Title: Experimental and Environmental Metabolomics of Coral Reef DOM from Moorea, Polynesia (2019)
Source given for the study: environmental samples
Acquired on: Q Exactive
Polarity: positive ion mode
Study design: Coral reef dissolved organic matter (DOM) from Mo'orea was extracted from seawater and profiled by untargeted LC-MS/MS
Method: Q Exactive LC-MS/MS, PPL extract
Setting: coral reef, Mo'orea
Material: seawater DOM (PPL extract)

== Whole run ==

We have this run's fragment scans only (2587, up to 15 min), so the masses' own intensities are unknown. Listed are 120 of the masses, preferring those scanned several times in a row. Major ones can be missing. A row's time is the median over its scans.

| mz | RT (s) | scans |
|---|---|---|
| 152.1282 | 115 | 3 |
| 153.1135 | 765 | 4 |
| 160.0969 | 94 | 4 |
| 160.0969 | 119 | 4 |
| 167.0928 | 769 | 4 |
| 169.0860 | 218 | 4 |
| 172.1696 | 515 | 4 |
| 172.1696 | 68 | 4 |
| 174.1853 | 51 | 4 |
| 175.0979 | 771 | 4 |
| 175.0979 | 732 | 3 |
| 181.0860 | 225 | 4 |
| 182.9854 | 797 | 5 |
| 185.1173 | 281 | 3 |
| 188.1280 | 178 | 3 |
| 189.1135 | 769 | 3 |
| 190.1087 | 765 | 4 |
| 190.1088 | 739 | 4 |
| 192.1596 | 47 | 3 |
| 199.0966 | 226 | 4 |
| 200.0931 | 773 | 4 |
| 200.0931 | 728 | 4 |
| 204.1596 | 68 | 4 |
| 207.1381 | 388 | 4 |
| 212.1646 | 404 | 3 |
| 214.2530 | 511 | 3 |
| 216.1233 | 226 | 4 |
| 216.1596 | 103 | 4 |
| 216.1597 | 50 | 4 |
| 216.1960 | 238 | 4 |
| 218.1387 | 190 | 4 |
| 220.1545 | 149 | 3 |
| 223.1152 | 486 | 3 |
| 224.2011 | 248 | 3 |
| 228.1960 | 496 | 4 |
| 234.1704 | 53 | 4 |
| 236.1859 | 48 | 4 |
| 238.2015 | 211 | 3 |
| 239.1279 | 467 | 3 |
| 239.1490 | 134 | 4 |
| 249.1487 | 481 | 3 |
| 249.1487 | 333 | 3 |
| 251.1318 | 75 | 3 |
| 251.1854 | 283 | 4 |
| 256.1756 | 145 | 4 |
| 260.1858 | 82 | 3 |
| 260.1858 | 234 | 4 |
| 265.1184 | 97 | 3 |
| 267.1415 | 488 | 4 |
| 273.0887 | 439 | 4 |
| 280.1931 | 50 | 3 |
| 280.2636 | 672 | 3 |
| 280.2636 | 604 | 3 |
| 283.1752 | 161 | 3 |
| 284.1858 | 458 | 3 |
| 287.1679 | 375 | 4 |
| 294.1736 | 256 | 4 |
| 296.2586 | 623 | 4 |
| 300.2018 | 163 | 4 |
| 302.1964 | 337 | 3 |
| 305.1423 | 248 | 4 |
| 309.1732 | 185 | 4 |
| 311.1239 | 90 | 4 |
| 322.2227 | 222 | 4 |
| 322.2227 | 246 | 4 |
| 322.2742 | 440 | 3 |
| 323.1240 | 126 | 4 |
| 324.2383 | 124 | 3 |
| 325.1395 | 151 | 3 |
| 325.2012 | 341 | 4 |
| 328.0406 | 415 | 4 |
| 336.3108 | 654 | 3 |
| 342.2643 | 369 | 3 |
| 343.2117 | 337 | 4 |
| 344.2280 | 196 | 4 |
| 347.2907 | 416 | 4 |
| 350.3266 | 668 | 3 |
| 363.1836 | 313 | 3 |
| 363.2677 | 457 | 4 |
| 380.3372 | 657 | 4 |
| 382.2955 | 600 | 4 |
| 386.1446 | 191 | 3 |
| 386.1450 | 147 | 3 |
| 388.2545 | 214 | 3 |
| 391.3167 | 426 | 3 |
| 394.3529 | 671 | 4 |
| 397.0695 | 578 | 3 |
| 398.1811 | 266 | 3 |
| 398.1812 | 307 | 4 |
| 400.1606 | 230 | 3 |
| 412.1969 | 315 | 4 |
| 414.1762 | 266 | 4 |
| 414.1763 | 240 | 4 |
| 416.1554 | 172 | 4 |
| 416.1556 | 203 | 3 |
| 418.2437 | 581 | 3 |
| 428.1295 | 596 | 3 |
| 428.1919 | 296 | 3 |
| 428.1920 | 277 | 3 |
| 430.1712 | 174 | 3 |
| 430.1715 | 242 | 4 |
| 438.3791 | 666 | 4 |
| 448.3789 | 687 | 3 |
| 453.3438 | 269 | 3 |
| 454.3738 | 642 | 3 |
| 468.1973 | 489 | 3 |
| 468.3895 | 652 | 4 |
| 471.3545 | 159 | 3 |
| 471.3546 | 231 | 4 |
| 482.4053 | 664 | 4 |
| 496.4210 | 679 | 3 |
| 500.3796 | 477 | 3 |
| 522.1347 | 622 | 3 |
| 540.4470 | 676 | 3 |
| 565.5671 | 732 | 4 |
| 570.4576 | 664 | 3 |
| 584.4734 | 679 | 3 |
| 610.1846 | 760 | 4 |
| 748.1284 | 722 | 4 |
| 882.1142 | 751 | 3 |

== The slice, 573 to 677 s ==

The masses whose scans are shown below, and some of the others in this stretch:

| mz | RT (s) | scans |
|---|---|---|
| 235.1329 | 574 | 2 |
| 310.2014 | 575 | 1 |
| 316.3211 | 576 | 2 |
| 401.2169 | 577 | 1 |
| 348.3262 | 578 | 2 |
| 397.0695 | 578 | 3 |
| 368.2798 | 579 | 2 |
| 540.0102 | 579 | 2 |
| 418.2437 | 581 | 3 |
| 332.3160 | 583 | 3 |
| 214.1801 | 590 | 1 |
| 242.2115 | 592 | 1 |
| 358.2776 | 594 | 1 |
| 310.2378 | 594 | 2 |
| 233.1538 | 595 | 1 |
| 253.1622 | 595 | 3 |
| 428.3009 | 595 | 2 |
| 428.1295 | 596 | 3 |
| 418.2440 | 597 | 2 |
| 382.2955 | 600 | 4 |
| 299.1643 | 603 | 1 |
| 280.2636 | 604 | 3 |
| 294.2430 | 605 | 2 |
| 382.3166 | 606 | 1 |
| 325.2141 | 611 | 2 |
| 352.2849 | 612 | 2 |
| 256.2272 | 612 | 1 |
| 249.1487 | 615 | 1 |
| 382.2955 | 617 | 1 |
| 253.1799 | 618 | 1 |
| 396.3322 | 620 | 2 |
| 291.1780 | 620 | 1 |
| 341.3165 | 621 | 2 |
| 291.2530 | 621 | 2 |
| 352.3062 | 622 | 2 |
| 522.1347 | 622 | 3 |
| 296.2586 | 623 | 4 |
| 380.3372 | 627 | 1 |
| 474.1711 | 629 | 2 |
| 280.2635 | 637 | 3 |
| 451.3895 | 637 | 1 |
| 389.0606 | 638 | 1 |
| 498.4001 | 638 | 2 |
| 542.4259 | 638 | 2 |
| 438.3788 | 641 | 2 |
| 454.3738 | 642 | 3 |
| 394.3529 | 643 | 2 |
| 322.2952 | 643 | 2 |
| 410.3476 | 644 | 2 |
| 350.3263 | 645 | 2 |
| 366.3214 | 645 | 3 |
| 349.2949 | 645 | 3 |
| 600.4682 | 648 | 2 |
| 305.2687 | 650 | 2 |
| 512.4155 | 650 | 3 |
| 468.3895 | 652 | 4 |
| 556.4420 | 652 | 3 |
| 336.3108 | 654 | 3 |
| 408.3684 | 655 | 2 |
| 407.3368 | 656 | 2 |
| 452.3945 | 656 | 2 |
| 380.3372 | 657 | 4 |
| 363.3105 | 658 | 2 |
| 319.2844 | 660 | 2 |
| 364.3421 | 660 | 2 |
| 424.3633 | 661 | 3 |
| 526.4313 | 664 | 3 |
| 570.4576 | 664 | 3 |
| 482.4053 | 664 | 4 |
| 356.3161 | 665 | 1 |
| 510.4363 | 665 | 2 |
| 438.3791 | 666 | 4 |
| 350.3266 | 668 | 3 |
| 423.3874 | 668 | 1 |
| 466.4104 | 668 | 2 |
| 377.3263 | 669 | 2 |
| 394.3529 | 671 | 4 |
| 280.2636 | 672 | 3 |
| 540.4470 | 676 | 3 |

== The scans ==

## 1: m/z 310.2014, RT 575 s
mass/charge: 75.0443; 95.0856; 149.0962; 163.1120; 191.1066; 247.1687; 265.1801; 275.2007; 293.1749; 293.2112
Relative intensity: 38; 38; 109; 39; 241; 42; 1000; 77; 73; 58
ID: The ion is C17H28NO4+. (p = 0.99)

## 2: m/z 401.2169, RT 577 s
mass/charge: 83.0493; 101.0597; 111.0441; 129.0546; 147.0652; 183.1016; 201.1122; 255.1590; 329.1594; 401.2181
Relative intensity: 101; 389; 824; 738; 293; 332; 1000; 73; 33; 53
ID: The ion is C20H33O8+. (p = 1.00)

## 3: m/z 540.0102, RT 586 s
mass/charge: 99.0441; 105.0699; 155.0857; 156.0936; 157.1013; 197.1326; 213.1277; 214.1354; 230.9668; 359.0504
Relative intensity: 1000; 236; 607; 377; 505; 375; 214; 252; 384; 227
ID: Low-mass fragments fit 157.1013 C12H13+, 155.0857 C12H11+, 105.0699 C8H9+, 99.0441 C5H7O2+. No formula scored well. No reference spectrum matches.

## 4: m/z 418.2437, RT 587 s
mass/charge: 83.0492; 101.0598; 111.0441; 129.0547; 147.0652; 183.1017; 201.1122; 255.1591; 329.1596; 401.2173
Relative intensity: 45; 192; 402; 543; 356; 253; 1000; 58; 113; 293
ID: Peaks explained: 201.1122 C10H17O4+, 129.0547 C6H9O3+, 111.0441 C6H7O2+. Formula C20H32O8, ion [M+NH4]+. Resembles (AA-BD)2 cylic (O=C1CCCCC(=O)OCCCCOC(=O)CCCCC(=O)OCCCCO1) but not peak for peak; possibly an isomer.

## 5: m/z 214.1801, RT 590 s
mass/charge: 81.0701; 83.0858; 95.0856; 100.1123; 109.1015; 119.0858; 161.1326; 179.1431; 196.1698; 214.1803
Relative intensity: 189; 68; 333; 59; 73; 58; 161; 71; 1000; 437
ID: Ion C12H24NO2+, likely [M+H]+ of C12H23NO2; structure open. (p = 0.85)

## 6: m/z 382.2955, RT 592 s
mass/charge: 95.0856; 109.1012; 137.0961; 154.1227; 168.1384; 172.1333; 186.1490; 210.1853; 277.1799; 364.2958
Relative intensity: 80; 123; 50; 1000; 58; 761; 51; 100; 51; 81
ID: The ion is C22H40NO4+. (p = 0.99)

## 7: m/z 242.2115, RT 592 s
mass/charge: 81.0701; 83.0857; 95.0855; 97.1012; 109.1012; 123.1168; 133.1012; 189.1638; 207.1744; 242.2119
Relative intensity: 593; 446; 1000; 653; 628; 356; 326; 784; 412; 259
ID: The ion is C14H28NO2+. (p = 1.00)

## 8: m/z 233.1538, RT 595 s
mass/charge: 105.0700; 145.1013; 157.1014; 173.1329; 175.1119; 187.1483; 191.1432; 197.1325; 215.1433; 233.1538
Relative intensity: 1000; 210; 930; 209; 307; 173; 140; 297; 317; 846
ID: The ion is C15H21O2+. (p = 1.00)

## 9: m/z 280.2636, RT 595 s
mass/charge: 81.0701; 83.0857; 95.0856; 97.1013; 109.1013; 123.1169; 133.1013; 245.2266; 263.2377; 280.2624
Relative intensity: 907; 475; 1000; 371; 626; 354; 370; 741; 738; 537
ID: The ion is C18H34NO+. (p = 0.99)

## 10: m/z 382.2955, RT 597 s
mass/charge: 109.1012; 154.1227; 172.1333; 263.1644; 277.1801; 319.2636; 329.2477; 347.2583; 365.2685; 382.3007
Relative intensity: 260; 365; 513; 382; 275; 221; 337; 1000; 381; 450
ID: The ion is C22H40NO4+. (p = 1.00)

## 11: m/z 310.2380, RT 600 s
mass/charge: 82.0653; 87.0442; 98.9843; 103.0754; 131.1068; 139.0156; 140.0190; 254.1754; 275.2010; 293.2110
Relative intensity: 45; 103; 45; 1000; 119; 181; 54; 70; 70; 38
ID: Peaks explained: 131.1068 C7H15O2+, 103.0754 C5H11O2+, 87.0442 C4H7O2+. The ion is C18H32NO3+. (p = 0.91)

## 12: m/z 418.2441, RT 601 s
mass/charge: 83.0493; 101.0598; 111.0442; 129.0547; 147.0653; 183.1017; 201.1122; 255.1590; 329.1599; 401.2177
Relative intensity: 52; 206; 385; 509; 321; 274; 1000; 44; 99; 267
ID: The ion is C20H36NO8+. (p = 1.00)

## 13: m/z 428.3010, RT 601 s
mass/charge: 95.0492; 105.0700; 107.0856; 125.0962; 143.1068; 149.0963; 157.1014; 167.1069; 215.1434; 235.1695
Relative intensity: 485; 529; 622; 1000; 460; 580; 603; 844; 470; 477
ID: Peaks explained: 167.1069 C10H15O2+, 125.0962 C8H13O+. Ion C23H42NO6+, likely [M+NH4]+ of C23H38O6; structure open. (p = 0.90)

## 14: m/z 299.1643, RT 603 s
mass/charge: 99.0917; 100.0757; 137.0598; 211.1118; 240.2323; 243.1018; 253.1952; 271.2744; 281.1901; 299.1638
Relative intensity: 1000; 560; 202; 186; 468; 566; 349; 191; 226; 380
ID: Neutral losses: C4H8 to 243.1018. Ion formula probably C19H23O3+.

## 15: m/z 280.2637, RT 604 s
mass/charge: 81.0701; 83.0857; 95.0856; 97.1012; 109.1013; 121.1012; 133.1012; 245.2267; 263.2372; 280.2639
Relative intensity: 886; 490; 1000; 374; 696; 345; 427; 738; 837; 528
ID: Peaks explained: 95.0856 C7H11+, 81.0701 C6H9+. The ion is C18H34NO+. (p = 0.99) Likely class: Fatty Acyls.

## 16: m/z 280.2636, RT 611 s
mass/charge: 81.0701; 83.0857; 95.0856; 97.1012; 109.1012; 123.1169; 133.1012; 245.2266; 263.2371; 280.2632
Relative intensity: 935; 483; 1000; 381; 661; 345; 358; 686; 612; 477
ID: The ion is C18H34NO+. (p = 0.99)

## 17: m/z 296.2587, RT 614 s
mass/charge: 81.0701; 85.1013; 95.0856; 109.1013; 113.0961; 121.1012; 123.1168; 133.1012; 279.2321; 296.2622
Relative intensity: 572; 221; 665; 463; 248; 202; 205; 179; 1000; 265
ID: Assigned ions: 279.2321 C18H31O2+, 113.0961 C7H13O+, 109.1013 C8H13+, 95.0856 C7H11+, 85.1013 C6H13+, 81.0701 C6H9+. The ion is C18H34NO2+. (p = 1.00)

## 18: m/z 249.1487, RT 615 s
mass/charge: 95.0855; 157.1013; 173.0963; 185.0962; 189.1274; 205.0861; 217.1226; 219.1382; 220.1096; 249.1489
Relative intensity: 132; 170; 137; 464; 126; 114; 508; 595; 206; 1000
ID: The ion is C15H21O3+. (p = 1.00)

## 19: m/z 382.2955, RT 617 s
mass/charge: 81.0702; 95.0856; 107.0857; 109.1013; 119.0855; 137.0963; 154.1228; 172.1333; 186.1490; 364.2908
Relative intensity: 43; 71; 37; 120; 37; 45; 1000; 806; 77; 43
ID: Fragment formulas: 186.1490 C10H20NO2+, 172.1333 C9H18NO2+, 154.1228 C9H16NO+, 137.0963 C9H13O+, 109.1013 C8H13+, 95.0856 C7H11+. The ion is C22H40NO4+. (p = 0.99)

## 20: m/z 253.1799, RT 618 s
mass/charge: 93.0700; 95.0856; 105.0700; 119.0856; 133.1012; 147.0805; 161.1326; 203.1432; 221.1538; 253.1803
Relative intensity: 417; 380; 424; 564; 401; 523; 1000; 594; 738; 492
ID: The ion is C15H25O3+. (p = 1.00)

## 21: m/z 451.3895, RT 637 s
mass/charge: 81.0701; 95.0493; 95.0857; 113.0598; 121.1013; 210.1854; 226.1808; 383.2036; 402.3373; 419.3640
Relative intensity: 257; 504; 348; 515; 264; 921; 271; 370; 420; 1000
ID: Neutral losses: CH4O to 419.3640. Formula candidates: C27H51N2O3+ 0.76. The first would be C27H50N2O3 as [M+H]+. If C27H51N2O3+: assigned product ions: 419.3640 C26H47N2O2+, 210.1854 C13H24NO+. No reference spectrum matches.

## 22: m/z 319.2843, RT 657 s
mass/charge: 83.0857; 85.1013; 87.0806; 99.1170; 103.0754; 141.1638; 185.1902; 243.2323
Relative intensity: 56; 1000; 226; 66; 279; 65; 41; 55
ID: The ion is C18H39O4+. (p = 1.00) Likely class: Organooxygen compounds.

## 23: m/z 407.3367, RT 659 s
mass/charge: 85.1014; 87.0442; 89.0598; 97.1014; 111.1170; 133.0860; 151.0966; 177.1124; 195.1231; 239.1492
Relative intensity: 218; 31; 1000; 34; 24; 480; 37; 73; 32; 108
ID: Peaks explained: 239.1492 C10H23O6+, 85.1014 C6H13+. C22H46O6, [M+H]+: Laureth-5 or an isomer (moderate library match). CCCCCCCCCCCCOCCOCCOCCOCCOCCO Chain isomers are possible. (Organic oxygen compounds / Organooxygen compounds)

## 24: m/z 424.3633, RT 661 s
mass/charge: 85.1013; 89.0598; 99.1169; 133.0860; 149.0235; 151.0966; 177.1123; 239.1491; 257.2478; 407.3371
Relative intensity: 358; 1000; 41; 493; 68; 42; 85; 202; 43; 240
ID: Appears at about the same time as scan 23, and together they fit one molecule, C22H46O6, as [M+H]+ there and [M+NH4]+ here. Neutral losses: NH3 to 407.3371. Peaks explained: 407.3371 C22H47O6+, 239.1491 C10H23O6+, 151.0966 C6H15O4+, 99.1169 C7H15+, 85.1013 C6H13+. Likely Laureth-5, CCCCCCCCCCCCOCCOCCOCCOCCOCCO or a close isomer (C22H46O6, [M+NH4]+). (p = 0.81) Likely class: Organooxygen compounds.

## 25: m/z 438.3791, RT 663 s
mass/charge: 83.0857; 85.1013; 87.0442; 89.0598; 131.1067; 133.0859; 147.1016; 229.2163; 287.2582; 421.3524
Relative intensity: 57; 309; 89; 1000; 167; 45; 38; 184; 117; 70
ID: Ion C23H52NO6+, likely [M+NH4]+ of C23H48O6; structure open. (p = 0.96)

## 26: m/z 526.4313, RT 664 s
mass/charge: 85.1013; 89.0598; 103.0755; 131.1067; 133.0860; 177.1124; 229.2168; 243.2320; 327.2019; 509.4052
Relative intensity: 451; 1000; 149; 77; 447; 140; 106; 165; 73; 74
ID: Ion C27H60NO8+, likely [M+NH4]+ of C27H56O8; structure open. (p = 0.97). Likely class: Organooxygen compounds.
Chance of each structure for C27H56O8 [M+NH4]+:
CCCCCCCCCCOCCOCCOCCOCCOCCOCCOCCOC(C)C (12%)
not listed (88%)

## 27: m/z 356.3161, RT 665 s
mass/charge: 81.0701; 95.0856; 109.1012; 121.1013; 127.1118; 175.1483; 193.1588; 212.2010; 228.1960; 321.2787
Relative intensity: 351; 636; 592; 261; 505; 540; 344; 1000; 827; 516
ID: The ion is C21H42NO3+. (p = 0.94)

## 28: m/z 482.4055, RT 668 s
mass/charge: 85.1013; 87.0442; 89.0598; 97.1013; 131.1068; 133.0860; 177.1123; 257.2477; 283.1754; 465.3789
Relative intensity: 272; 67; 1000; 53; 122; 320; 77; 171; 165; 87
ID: Fragment formulas: 283.1754 C12H27O7+, 257.2477 C16H33O2+, 131.1068 C7H15O2+, 85.1013 C6H13+. Ion C25H56NO7+, likely [M+NH4]+ of C25H52O7; structure open. (p = 0.96) Likely class: Organooxygen compounds.

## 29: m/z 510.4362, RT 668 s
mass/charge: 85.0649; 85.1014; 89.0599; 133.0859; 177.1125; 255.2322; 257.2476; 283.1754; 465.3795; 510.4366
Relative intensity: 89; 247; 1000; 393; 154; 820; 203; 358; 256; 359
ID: Assigned ions: 465.3795 C25H53O7+, 283.1754 C12H27O7+, 255.2322 C16H31O2+, 85.1014 C6H13+. Ion C27H60NO7+, likely [M+NH4]+ of C27H56O7; structure open. (p = 0.95). Likely class: Organooxygen compounds.
Chance of each structure for C27H56O7 [M+NH4]+:
CCCCCCCCCCCCCCCOCCOCCOCCOCCOCCOCCO (46%)
not listed (54%)

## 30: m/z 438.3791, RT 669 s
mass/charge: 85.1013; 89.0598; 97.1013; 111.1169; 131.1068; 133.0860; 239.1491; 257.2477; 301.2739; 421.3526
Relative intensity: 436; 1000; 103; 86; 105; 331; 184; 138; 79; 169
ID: Ion C23H52NO6+, likely [M+NH4]+ of C23H48O6; structure open. (p = 0.95) Likely class: Organooxygen compounds.

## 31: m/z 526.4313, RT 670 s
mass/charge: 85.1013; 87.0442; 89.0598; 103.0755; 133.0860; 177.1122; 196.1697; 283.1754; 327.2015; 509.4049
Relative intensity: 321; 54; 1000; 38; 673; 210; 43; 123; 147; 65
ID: Ion C27H60NO8+, likely [M+NH4]+ of C27H56O8; structure open. (p = 0.96). Likely class: Organooxygen compounds.
Chance of each structure for C27H56O8 [M+NH4]+:
CCCCCCCCCCCCCOCCOCCOCCOCCOCCOCCOCCO (19%)
CCCCCCCCCCCC(C)OCCOCCOCCOCCOCCOCCOCCO (in silico) (10%)
not listed (71%)

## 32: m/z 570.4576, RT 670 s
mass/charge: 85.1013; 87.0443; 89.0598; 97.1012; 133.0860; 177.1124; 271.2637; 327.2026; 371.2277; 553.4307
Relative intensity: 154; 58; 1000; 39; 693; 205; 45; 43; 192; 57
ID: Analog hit: Polidocanol | CCCCCCCCCCCCOCCOCCOCCOCCOCCOCCOCCOCCOCCO | [M+NH4]+ | delta -30.0106 | -CH2O. So [M+NH4]+ of C29H60O9. The scaffold is a hypothesis.

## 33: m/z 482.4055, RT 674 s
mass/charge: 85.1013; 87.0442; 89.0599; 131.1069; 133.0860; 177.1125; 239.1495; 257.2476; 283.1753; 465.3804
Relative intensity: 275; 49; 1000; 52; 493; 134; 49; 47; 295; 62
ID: Fragments: 283.1753 C12H27O7+, 257.2476 C16H33O2+, 239.1495 C10H23O6+, 131.1069 C7H15O2+, 87.0442 C4H7O2+, 85.1013 C6H13+. Ion C25H56NO7+, likely [M+NH4]+ of C25H52O7; structure open. (p = 0.96) Likely class: Organooxygen compounds.

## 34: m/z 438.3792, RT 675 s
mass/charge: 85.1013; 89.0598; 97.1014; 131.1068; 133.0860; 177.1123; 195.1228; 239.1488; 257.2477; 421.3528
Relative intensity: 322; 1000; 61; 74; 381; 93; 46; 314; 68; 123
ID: Ion C23H52NO6+, likely [M+NH4]+ of C23H48O6; structure open. (p = 0.97) Likely class: Organooxygen compounds.

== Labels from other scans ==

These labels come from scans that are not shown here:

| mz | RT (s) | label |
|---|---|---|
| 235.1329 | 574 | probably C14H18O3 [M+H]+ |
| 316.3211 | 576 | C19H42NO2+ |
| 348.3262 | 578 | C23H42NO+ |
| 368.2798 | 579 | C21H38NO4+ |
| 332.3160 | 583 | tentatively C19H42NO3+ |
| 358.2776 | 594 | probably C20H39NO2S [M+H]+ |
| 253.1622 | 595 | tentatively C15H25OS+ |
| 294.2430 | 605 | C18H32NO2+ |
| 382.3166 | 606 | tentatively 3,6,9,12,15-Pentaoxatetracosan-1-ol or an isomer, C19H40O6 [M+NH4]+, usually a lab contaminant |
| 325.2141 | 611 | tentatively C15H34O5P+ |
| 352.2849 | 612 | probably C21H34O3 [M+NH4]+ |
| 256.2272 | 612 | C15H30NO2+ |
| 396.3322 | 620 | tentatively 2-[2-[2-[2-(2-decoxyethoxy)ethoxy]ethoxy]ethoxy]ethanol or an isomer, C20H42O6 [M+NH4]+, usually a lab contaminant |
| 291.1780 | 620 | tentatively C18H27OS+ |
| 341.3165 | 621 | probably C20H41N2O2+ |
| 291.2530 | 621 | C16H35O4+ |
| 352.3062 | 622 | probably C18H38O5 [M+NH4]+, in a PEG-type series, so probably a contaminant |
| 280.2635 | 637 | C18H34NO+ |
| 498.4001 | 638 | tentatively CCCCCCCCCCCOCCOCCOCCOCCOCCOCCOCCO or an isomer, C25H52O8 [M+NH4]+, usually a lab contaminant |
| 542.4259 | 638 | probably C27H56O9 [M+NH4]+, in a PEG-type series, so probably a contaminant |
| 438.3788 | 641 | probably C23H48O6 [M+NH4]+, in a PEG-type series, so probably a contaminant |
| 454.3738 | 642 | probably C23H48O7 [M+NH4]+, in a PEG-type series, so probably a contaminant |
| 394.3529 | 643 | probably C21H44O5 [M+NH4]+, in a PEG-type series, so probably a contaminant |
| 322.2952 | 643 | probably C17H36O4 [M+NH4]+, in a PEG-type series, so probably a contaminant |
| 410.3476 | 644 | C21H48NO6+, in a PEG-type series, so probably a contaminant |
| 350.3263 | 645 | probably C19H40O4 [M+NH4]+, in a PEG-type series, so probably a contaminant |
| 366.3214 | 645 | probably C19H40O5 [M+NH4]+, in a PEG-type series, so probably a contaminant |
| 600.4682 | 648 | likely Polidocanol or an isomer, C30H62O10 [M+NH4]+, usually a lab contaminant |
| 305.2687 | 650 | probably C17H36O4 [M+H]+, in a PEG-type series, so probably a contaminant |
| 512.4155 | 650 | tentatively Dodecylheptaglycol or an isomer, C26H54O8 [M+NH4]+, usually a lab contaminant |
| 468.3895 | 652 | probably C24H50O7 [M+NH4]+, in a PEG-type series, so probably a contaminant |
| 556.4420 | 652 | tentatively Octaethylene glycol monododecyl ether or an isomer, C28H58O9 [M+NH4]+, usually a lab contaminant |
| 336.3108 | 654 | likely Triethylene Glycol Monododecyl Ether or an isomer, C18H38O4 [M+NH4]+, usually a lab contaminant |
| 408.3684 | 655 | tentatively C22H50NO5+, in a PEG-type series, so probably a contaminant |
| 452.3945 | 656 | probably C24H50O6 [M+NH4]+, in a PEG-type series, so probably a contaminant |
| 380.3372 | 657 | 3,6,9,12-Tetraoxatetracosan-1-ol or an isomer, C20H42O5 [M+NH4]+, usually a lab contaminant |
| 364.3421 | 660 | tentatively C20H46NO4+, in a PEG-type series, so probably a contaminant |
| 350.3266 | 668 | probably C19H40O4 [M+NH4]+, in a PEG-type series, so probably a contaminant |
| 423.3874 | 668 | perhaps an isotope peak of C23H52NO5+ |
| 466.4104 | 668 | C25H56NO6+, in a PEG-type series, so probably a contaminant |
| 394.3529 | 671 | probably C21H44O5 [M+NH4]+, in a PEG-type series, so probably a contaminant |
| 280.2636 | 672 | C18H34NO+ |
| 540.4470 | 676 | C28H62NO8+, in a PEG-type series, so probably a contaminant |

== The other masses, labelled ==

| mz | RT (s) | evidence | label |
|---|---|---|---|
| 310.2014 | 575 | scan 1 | C17H28NO4+ |
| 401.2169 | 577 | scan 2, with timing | probably [M+H]+ of the molecule that gives 418.2437 (tentatively (AA-BD)2 cylic or an isomer), usually a lab contaminant |
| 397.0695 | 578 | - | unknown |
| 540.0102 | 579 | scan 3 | unknown |
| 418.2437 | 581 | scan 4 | tentatively (AA-BD)2 cylic or an isomer, C20H32O8 [M+NH4]+, usually a lab contaminant |
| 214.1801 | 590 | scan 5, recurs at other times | probably C12H23NO2 [M+H]+ (perhaps background, or a peak's tail) |
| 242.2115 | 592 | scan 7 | C14H28NO2+ |
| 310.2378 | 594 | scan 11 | C18H32NO3+ |
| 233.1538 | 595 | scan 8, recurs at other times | C15H21O2+ (perhaps background, or a peak's tail) |
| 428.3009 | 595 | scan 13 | probably C23H38O6 [M+NH4]+ |
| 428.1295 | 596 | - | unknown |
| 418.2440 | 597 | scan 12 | C20H36NO8+ |
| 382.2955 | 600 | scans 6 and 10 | C22H40NO4+ |
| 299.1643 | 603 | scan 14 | tentatively C19H23O3+ |
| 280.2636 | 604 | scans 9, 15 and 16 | C18H34NO+ |
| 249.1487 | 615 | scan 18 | C15H21O3+ |
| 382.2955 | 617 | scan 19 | C22H40NO4+ |
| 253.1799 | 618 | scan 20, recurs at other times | C15H25O3+ (perhaps background, or a peak's tail) |
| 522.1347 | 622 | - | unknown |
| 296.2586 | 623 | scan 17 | C18H34NO2+ |
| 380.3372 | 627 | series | likely an ethoxylated polymer, one of a series with steps of C2H4O |
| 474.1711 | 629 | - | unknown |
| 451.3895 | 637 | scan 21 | unknown |
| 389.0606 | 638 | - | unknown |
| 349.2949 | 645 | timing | probably [M+H]+ of the molecule that gives 366.3214 (C19H40O5), in a PEG-type series, so probably a contaminant |
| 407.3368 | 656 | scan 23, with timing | probably [M+H]+ of the molecule that gives 424.3633 (likely Laureth-5 or an isomer), usually a lab contaminant |
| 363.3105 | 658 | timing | probably [M+H]+ of the molecule that gives 380.3372 (3,6,9,12-Tetraoxatetracosan-1-ol or an isomer), usually a lab contaminant |
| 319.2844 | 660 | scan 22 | C18H39O4+ |
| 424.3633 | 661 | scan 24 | likely Laureth-5 or an isomer, C22H46O6 [M+NH4]+, usually a lab contaminant |
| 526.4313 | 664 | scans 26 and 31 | probably C27H56O8 [M+NH4]+, in a PEG-type series, so probably a contaminant |
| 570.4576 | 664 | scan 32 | probably C29H60O9 [M+NH4]+, in a PEG-type series, so probably a contaminant |
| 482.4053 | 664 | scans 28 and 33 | probably C25H52O7 [M+NH4]+, in a PEG-type series, so probably a contaminant |
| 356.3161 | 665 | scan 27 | C21H42NO3+ |
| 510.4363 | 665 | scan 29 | probably C27H56O7 [M+NH4]+, in a PEG-type series, so probably a contaminant |
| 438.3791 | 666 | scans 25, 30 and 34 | probably C23H48O6 [M+NH4]+, in a PEG-type series, so probably a contaminant |
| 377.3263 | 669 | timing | probably [M+H]+ of the molecule that gives 394.3529 (C21H44O5), in a PEG-type series, so probably a contaminant |

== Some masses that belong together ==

- At 581 s, 2 masses probably come from one molecule, tentatively (AA-BD)2 cylic or an isomer (C20H32O8), usually a lab contaminant: 418.2437 [M+NH4]+ and 401.2169 [M+H]+.
- At 645 s, 2 masses probably come from one molecule, C19H40O5, in a PEG-type series, so probably a contaminant: 366.3214 [M+NH4]+ and 349.2949 [M+H]+.
- At 657 s, 2 masses probably come from one molecule, 3,6,9,12-Tetraoxatetracosan-1-ol or an isomer (C20H42O5), usually a lab contaminant: 380.3372 [M+NH4]+ and 363.3105 [M+H]+.
- At 661 s, 2 masses probably come from one molecule, likely Laureth-5 or an isomer (C22H46O6), usually a lab contaminant: 424.3633 [M+NH4]+ and 407.3368 [M+H]+.
- At 671 s, 2 masses probably come from one molecule, C21H44O5, in a PEG-type series, so probably a contaminant: 394.3529 [M+NH4]+ and 377.3263 [M+H]+.